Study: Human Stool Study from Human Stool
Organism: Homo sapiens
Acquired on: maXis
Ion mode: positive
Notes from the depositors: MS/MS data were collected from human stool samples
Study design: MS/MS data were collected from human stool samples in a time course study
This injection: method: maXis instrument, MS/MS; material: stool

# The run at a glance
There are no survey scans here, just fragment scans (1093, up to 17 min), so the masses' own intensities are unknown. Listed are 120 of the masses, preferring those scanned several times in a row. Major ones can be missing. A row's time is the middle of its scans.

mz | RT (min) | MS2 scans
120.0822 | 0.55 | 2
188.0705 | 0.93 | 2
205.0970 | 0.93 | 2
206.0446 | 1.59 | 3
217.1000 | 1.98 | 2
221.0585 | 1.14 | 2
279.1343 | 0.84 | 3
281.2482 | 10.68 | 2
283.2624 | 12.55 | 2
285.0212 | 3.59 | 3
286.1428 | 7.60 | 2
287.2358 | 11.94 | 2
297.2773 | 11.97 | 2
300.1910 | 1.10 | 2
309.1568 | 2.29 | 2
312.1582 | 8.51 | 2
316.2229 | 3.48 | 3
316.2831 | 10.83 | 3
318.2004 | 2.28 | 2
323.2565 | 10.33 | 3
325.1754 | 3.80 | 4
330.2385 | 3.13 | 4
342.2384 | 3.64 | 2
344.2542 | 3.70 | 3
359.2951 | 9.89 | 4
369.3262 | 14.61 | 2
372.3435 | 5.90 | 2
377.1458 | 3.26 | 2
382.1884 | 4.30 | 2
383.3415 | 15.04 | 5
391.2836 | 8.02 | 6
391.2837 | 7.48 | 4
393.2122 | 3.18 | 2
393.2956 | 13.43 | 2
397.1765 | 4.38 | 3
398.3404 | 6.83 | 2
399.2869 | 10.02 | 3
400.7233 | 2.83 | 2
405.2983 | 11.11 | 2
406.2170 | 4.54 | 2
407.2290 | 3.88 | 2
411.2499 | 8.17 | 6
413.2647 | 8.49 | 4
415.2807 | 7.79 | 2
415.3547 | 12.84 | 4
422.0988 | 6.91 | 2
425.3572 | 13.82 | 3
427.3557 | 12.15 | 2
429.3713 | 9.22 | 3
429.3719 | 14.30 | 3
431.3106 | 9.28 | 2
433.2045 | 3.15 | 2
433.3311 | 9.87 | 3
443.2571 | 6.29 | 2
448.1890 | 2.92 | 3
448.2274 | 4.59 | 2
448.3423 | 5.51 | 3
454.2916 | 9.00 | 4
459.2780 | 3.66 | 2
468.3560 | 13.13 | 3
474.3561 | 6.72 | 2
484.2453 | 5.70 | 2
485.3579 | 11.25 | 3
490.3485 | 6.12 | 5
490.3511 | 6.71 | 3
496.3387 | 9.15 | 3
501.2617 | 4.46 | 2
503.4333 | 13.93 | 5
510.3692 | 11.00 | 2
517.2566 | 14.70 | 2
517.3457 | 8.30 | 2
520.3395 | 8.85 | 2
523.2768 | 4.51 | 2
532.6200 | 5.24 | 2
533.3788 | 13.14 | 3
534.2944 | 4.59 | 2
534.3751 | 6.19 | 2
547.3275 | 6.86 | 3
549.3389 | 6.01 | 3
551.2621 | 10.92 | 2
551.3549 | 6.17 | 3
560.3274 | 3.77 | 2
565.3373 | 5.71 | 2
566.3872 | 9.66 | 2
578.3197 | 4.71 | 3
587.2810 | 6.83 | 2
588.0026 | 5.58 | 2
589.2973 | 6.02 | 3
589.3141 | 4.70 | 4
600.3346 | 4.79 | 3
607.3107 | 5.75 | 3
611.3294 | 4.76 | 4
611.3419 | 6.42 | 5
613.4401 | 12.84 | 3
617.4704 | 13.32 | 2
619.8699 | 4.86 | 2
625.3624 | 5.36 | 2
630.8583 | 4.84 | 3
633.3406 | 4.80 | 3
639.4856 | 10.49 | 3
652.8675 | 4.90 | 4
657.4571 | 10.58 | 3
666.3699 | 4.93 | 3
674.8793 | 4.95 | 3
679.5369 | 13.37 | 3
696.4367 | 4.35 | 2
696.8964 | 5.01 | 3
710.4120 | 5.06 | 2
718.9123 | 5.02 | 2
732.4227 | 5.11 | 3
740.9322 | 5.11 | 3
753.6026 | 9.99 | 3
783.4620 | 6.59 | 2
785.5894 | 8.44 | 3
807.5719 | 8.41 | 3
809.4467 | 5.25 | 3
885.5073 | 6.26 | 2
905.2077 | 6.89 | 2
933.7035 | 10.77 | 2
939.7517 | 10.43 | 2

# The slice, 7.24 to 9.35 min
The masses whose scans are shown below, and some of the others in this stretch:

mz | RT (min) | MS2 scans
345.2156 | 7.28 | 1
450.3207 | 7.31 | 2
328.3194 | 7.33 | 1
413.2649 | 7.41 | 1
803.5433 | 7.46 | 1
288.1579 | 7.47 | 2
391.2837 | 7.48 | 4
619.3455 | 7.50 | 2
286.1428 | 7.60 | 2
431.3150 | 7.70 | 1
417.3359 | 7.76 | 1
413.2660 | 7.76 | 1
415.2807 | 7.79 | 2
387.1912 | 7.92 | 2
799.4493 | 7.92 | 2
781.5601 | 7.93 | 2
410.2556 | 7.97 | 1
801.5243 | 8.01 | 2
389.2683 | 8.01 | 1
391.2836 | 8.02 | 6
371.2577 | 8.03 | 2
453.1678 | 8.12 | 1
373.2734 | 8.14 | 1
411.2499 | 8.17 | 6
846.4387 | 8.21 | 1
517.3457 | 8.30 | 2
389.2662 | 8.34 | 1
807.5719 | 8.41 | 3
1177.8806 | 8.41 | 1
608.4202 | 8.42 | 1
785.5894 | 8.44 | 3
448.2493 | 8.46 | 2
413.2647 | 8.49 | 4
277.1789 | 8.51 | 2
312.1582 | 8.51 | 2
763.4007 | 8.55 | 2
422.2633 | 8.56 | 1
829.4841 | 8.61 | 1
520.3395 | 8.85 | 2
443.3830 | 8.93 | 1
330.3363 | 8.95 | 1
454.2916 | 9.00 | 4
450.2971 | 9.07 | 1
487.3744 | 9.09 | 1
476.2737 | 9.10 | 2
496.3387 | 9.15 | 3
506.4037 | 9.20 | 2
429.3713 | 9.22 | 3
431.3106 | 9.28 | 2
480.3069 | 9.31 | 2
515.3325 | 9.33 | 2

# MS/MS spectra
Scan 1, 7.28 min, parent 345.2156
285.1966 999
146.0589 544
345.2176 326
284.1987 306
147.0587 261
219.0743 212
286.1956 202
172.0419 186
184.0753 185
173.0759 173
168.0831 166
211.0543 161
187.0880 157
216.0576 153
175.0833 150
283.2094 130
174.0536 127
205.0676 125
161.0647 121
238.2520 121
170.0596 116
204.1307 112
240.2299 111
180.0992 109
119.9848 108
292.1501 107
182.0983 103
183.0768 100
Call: Tentative composition C20H29N2O3+. A better scan would help confirm this.

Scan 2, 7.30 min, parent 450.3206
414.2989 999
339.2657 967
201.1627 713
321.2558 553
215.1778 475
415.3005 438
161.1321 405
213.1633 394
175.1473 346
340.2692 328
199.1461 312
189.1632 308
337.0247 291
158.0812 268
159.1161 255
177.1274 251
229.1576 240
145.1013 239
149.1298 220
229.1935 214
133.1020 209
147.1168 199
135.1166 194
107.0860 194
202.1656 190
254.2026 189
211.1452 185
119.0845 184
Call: Likely Glycoursodeoxycholic acid, CC(CCC(=O)NCC(=O)O)C1CCC2C3C(O)CC4CC(O)CCC4(C)C3CCC12C (C26H43NO5, [M+H]+). Class: Steroids and steroid derivatives.
Chance of each structure for C26H43NO5 [M+H]+:
- Glycoursodeoxycholic acid, CC(CCC(=O)NCC(=O)O)C1CCC2C3C(O)CC4CC(O)CCC4(C)C3CCC12C, p=82%
- glycodeoxycholic acid, CC(CCC(=O)NCC(=O)O)C1CCC2C3CCC4CC(O)CCC4(C)C3CC(O)C12C, p=3%
- something else, p=15%
Assigned peaks:
- 107.0860 C8H11+
- 133.1020 C10H13+
- 135.1166 C10H15+
- 145.1013 C11H13+
- 147.1168 C11H15+
- 158.0812 C7H12NO3+ (piece *C(C)CCC(=O)NCC(=O)O)
- 159.1161 C12H15+
- 161.1321 C12H17+
- 175.1473 C13H19+
- 177.1274 C12H17O+
- 189.1632 C14H21+
- 201.1627 C15H21+
- 213.1633 C16H21+
- 229.1576 C16H21O+
- 254.2026 C19H26+•
- 414.2989 C26H40NO3+ loss of 2 H2O

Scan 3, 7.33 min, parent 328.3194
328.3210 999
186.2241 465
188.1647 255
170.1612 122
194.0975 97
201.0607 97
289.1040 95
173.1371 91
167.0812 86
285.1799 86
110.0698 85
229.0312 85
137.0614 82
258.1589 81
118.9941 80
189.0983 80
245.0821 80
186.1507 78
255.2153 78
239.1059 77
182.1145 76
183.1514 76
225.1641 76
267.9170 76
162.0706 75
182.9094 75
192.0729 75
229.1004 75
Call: The ion is C20H42NO2+. A better scan would help confirm this.

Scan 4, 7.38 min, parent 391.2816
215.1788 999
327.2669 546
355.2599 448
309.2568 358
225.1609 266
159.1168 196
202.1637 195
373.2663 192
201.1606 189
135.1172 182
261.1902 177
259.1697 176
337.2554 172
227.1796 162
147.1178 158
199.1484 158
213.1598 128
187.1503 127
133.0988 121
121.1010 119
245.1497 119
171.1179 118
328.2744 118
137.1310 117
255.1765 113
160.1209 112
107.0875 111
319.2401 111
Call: Ion C24H39O4+, likely [M+H]+ of C24H38O4; structure open. Class: Steroids and steroid derivatives.
Assigned peaks:
- 121.1010 C9H13+
- 135.1172 C10H15+
- 147.1178 C11H15+
- 159.1168 C12H15+
- 171.1179 C13H15+
- 199.1484 C15H19+ loss of C9H20O4
- 215.1788 C16H23+ loss of C8H16O4
- 227.1796 C17H23+ loss of C7H16O4
- 259.1697 C17H23O2+ loss of C7H16O2
- 309.2568 C23H33+
- 327.2669 C23H35O+ loss of CH2O2 + H2O
- 328.2744 C23H36O+•
- 337.2554 C24H33O+ loss of 3 H2O

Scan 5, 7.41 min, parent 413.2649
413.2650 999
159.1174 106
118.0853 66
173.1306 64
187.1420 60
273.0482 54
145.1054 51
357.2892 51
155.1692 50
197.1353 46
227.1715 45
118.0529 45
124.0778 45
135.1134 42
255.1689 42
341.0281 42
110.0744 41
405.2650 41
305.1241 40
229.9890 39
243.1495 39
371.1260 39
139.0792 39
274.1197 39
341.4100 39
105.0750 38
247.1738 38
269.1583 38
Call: Comes out with scan 4, and together they fit one molecule, C24H38O4, as [M+H]+ there and [M+Na]+ here. The ion is then C24H38NaO4+.

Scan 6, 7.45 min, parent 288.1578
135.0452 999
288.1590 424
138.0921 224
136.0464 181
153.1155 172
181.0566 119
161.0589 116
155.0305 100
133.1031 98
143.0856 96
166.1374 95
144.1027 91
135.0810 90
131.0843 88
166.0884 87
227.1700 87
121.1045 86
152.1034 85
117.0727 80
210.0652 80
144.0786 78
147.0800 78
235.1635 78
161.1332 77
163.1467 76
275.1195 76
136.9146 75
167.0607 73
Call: [M+H]+ of C17H21NO3; best candidate, uncertain: Piperanine, O=C(C=CCCc1ccc2c(c1)OCO2)N1CCCCC1. Class: Benzodioxoles.
Chance of each structure for C17H21NO3 [M+H]+:
- Piperanine, O=C(C=CCCc1ccc2c(c1)OCO2)N1CCCCC1, p=56%
- something else, p=44%
Assigned peaks:
- 135.0452 C8H7O2+ loss of C9H15NO
- 135.0810 C9H11O+ loss of C8H11NO2
- 138.0921 C8H12NO+ loss of C9H10O2
- 143.0856 C11H11+ loss of C6H11NO3
- 144.1027 C7H14NO2+ loss of C10H8O
- 147.0800 C10H11O+ loss of C7H11NO2
- 161.0589 C10H9O2+ loss of C7H13NO
- 161.1332 C12H17+ loss of C5H5NO3
- 288.1590 C17H22NO3+ precursor

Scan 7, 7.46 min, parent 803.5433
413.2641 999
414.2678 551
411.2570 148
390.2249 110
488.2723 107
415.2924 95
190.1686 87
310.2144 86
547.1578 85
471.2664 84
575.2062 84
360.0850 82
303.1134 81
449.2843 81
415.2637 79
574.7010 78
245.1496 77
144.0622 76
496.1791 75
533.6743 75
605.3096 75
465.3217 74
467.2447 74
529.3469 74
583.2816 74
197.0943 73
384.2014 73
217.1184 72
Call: Elutes with scan 4, and the two masses fit one molecule, C24H38O4, as [M+H]+ there and [2M+Na]+ here. The ion is then C48H76NaO8+.
Assigned peaks:
- 197.0943 C12H14NaO+
- 413.2641 C24H38NaO4+
- 488.2723 C26H41NaO7+•
- 529.3469 C30H50NaO6+
- 605.3096 C34H46NaO8+ loss of C14H30

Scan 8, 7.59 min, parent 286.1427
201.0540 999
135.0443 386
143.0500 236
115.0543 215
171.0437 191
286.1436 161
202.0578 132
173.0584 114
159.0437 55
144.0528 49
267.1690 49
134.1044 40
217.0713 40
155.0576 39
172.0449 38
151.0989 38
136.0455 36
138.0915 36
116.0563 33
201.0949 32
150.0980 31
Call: C17H19NO3, [M+H]+: Piperine or an isomer (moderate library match). O=C(C=CC=Cc1ccc2c(c1)OCO2)N1CCCCC1. Belongs to Alkaloids and derivatives.
Assigned peaks:
- 115.0543 C9H7+ loss of C8H13NO3
- 135.0443 C8H7O2+ loss of C9H13NO
- 143.0500 C10H7O+ loss of C7H13NO2
- 159.0437 C10H7O2+ loss of C7H13NO
- 171.0437 C11H7O2+ loss of C6H13NO
- 201.0540 C12H9O3+ loss of C5H11N
- 286.1436 C17H20NO3+ precursor

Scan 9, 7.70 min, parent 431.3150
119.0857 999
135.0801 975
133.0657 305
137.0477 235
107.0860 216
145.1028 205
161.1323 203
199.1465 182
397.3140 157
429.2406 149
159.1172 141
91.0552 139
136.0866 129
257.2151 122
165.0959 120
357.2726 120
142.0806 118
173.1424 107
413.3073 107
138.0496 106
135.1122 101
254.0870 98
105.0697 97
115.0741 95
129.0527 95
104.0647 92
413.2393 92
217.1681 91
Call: The ion is C27H43O4+.
Assigned peaks:
- 91.0552 C7H7+
- 105.0697 C8H9+
- 107.0860 C8H11+
- 119.0857 C9H11+
- 133.0657 C9H9O+
- 135.0801 C9H11O+
- 159.1172 C12H15+
- 161.1323 C12H17+
- 413.3073 C27H41O3+ loss of H2O

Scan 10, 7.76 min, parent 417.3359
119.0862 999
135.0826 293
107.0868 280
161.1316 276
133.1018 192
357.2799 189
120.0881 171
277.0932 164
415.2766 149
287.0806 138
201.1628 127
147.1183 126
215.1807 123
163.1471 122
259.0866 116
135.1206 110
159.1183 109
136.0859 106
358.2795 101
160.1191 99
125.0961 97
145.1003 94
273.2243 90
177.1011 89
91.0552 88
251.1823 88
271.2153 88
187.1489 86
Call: The ion is C27H45O3+. Class: Steroids and steroid derivatives.
Assigned peaks:
- 91.0552 C7H7+
- 107.0868 C8H11+
- 119.0862 C9H11+
- 125.0961 C8H13O+
- 133.1018 C10H13+
- 145.1003 C11H13+
- 161.1316 C12H17+
- 187.1489 C14H19+
- 201.1628 C15H21+
- 215.1807 C16H23+
- 357.2799 C24H37O2+ loss of C3H8O

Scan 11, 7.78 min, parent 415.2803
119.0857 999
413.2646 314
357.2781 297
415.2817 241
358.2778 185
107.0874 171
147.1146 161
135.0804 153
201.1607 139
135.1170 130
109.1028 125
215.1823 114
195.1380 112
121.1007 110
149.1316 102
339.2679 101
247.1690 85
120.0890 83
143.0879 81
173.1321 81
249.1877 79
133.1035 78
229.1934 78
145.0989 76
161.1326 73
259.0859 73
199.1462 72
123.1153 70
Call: Level 3: C24H40O4 | [M+Na]+ | ChenoDeoxyCholic acid or isomer | CC(CCC(=O)O)C1CCC2C3C(O)CC4CC(O)CCC4(C)C3CCC12C Ambiguous: CC(CCC(=O)O)C1CCC2C3CCC4C(O)C(O)CCC4(C)C3CCC12C fits too. Compound class: Steroids and steroid derivatives.
Assigned peaks:
- 119.0857 C9H11+
- 121.1007 C9H13+
- 135.1170 C10H15+
- 149.1316 C11H17+
- 161.1326 C12H17+
- 173.1321 C13H17+
- 195.1380 C12H19O2+
- 415.2817 C24H40NaO4+ precursor

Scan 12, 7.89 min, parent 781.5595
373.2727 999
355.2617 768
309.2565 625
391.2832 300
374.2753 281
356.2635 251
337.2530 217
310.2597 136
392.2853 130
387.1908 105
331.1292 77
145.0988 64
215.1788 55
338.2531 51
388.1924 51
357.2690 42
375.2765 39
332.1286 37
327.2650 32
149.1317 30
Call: The ion is C48H77O8+. Class: Steroids and steroid derivatives.
Assigned peaks:
- 215.1788 C16H23+
- 309.2565 C23H33+
- 337.2530 C24H33O+
- 355.2617 C24H35O2+
- 373.2727 C24H37O3+
- 391.2832 C24H39O4+

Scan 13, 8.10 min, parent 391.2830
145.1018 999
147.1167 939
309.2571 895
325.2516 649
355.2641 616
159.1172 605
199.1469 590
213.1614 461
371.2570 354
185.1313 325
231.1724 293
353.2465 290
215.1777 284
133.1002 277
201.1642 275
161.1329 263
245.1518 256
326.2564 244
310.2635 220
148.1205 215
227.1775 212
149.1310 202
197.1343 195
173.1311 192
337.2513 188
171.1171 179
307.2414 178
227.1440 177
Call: Tentative: 12-Ketolithocholic acid (C24H38O4, [M+H]+), CC(CCC(=O)O)C1CCC2C3CCC4CC(O)CCC4(C)C3CC(=O)C12C, or a close isomer. Belongs to Lipids and lipid-like molecules > Steroids and steroid derivatives.
Assigned peaks:
- 145.1018 C11H13+
- 147.1167 C11H15+
- 159.1172 C12H15+
- 161.1329 C12H17+
- 171.1171 C13H15+
- 201.1642 C15H21+ loss of C9H18O4
- 309.2571 C23H33+
- 337.2513 C24H33O+ loss of 3 H2O
- 355.2641 C24H35O2+ loss of 2 H2O

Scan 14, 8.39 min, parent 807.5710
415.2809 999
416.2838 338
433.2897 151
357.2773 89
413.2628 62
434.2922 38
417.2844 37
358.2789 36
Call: The ion is C48H80NaO8+. Class: Steroids and steroid derivatives.
Assigned peaks:
- 415.2809 C24H40NaO4+

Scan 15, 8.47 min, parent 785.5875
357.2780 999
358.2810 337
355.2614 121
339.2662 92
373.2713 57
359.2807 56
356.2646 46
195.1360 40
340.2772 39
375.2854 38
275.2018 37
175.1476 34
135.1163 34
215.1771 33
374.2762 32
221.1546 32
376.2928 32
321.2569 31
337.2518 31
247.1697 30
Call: The ion is C48H81O8+. Class: Steroids and steroid derivatives.
Assigned peaks:
- 355.2614 C24H35O2+
- 357.2780 C24H37O2+

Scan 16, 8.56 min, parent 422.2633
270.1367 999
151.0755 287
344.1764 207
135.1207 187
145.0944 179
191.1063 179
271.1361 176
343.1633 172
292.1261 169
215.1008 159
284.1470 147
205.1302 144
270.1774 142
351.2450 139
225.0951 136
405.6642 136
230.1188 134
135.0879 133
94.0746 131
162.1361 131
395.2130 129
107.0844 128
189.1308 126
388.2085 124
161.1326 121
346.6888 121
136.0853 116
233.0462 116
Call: Fragments with one fitting formula: 161.1326 C12H17+. No confident formula. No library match.

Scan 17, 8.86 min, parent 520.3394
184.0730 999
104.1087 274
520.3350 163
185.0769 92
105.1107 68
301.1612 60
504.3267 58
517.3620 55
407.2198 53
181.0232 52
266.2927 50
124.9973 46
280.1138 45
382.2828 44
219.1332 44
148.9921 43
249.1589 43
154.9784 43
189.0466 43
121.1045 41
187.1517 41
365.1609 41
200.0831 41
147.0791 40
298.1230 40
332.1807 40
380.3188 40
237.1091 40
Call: Lipid: LPC 18:2 (C26H50NO7P, [M+H]+).
Assigned peaks:
- 184.0730 C5H15NO4P+
- 380.3188 C23H42NO3+ loss of C3H9O4P
- 407.2198 C19H36O7P+ loss of C7H15N
- 520.3350 C26H51NO7P+ precursor

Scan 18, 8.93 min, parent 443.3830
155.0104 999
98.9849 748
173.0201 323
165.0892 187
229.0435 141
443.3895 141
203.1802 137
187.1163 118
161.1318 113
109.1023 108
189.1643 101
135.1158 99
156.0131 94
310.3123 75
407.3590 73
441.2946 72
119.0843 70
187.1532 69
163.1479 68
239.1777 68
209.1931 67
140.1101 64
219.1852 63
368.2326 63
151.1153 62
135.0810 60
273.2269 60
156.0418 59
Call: Fragments with one fitting formula: 163.1479 C12H19+, 109.1023 C8H13+. No confident formula. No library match.

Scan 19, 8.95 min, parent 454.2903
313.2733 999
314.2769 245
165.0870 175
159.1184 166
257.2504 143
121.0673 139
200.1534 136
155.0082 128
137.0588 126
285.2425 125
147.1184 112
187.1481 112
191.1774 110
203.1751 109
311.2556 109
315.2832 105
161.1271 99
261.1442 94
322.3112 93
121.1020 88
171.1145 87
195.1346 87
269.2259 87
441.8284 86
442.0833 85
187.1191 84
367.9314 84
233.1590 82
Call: LPE 16:0, C21H44NO7P, [M+H]+; lysophosphatidylethanolamine by its class-specific fragments.
Assigned peaks:
- 121.1020 C9H13+
- 137.0588 C8H9O2+
- 187.1481 C14H19+
- 269.2259 C20H29+
- 285.2425 C17H33O3+ loss of C4H12NO4P
- 313.2733 C19H37O3+ loss of C2H8NO4P

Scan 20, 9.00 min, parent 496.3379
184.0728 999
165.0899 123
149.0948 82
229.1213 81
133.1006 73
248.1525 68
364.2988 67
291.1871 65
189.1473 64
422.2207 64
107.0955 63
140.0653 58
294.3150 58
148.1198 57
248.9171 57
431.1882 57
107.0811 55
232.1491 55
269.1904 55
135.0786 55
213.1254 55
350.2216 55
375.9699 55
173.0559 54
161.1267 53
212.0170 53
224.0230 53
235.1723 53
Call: The ion is C24H51NO7P+. Class: Glycerophospholipids.
Assigned peaks:
- 133.1006 C10H13+
- 184.0728 C5H15NO4P+
- 213.1254 C8H22O4P+
- 269.1904 C19H25O+
- 294.3150 C20H40N+
- 364.2988 C19H43NO3P+ loss of C5H8O4

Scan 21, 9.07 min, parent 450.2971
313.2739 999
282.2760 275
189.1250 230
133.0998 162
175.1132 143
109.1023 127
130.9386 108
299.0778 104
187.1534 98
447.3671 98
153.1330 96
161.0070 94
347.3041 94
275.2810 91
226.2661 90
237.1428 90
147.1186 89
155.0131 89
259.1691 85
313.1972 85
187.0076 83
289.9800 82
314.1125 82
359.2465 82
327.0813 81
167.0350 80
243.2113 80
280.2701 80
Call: Fragments with one fitting formula: 109.1023 C8H13+. No confident formula. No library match.

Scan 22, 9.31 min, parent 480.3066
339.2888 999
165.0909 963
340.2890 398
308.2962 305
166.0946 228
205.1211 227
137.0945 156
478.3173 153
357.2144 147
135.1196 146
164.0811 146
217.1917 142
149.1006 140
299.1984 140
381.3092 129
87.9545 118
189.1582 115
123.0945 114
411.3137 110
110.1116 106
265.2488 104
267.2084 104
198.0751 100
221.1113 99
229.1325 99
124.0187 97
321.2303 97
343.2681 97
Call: Level 3: LPE 18:1 | C23H46NO7P | [M+H]+.
Assigned peaks:
- 165.0909 C10H13O2+
- 198.0751 C9H12NO4+
- 267.2084 C13H32O3P+
- 299.1984 C13H32O5P+ loss of C10H15NO2
- 308.2962 C20H38NO+ loss of C3H9O6P
- 339.2888 C21H39O3+ loss of C2H8NO4P

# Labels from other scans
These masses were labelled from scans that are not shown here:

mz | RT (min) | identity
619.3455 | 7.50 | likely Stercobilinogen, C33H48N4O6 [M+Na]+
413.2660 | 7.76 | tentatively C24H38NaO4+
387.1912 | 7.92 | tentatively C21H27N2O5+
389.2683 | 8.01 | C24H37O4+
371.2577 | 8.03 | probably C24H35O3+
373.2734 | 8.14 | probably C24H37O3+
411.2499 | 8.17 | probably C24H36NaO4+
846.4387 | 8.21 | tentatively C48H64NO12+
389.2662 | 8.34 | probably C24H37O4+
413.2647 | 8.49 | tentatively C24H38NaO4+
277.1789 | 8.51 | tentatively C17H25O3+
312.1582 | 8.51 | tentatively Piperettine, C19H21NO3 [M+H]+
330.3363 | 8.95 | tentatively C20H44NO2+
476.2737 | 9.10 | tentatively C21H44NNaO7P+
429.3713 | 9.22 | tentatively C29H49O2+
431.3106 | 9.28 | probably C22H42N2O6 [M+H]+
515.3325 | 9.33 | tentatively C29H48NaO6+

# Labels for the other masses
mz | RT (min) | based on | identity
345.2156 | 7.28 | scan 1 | tentatively C20H29N2O3+
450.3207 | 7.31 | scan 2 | likely Glycoursodeoxycholic acid, C26H43NO5 [M+H]+
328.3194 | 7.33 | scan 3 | probably C20H42NO2+
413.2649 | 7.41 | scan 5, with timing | probably [M+Na]+ of the molecule that gives 391.2837 (C24H38O4)
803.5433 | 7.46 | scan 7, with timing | probably [2M+Na]+ of the molecule that gives 391.2837 (C24H38O4)
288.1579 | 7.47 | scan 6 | tentatively Piperanine, C17H21NO3 [M+H]+
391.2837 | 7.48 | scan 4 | probably C24H38O4 [M+H]+
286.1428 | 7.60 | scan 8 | tentatively Piperine or an isomer, C17H19NO3 [M+H]+
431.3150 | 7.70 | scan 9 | C27H43O4+
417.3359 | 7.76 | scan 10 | C27H45O3+
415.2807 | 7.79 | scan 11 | tentatively ChenoDeoxyCholic acid or an isomer, C24H40O4 [M+Na]+
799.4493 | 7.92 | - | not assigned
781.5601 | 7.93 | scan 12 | C48H77O8+
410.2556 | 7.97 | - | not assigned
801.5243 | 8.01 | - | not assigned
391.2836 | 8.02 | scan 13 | tentatively 12-Ketolithocholic acid or an isomer, C24H38O4 [M+H]+
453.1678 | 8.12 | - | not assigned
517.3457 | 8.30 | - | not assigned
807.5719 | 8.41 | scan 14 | C48H80NaO8+
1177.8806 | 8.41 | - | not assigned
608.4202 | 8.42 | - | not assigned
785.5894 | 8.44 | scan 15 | C48H81O8+
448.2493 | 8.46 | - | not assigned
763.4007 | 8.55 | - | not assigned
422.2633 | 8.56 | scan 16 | not assigned
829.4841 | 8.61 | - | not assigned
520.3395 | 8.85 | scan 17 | LPC 18:2, C26H50NO7P [M+H]+
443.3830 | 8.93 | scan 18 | not assigned
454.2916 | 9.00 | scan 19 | LPE 16:0, C21H44NO7P [M+H]+
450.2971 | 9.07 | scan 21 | not assigned
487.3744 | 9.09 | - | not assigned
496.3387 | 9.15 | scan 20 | C24H51NO7P+
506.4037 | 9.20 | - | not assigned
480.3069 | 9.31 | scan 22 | LPE 18:1, C23H46NO7P [M+H]+

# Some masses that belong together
- At 7.48 min, 3 masses probably come from one molecule, C24H38O4: 391.2837 [M+H]+, 413.2649 [M+Na]+ and 803.5433 [2M+Na]+.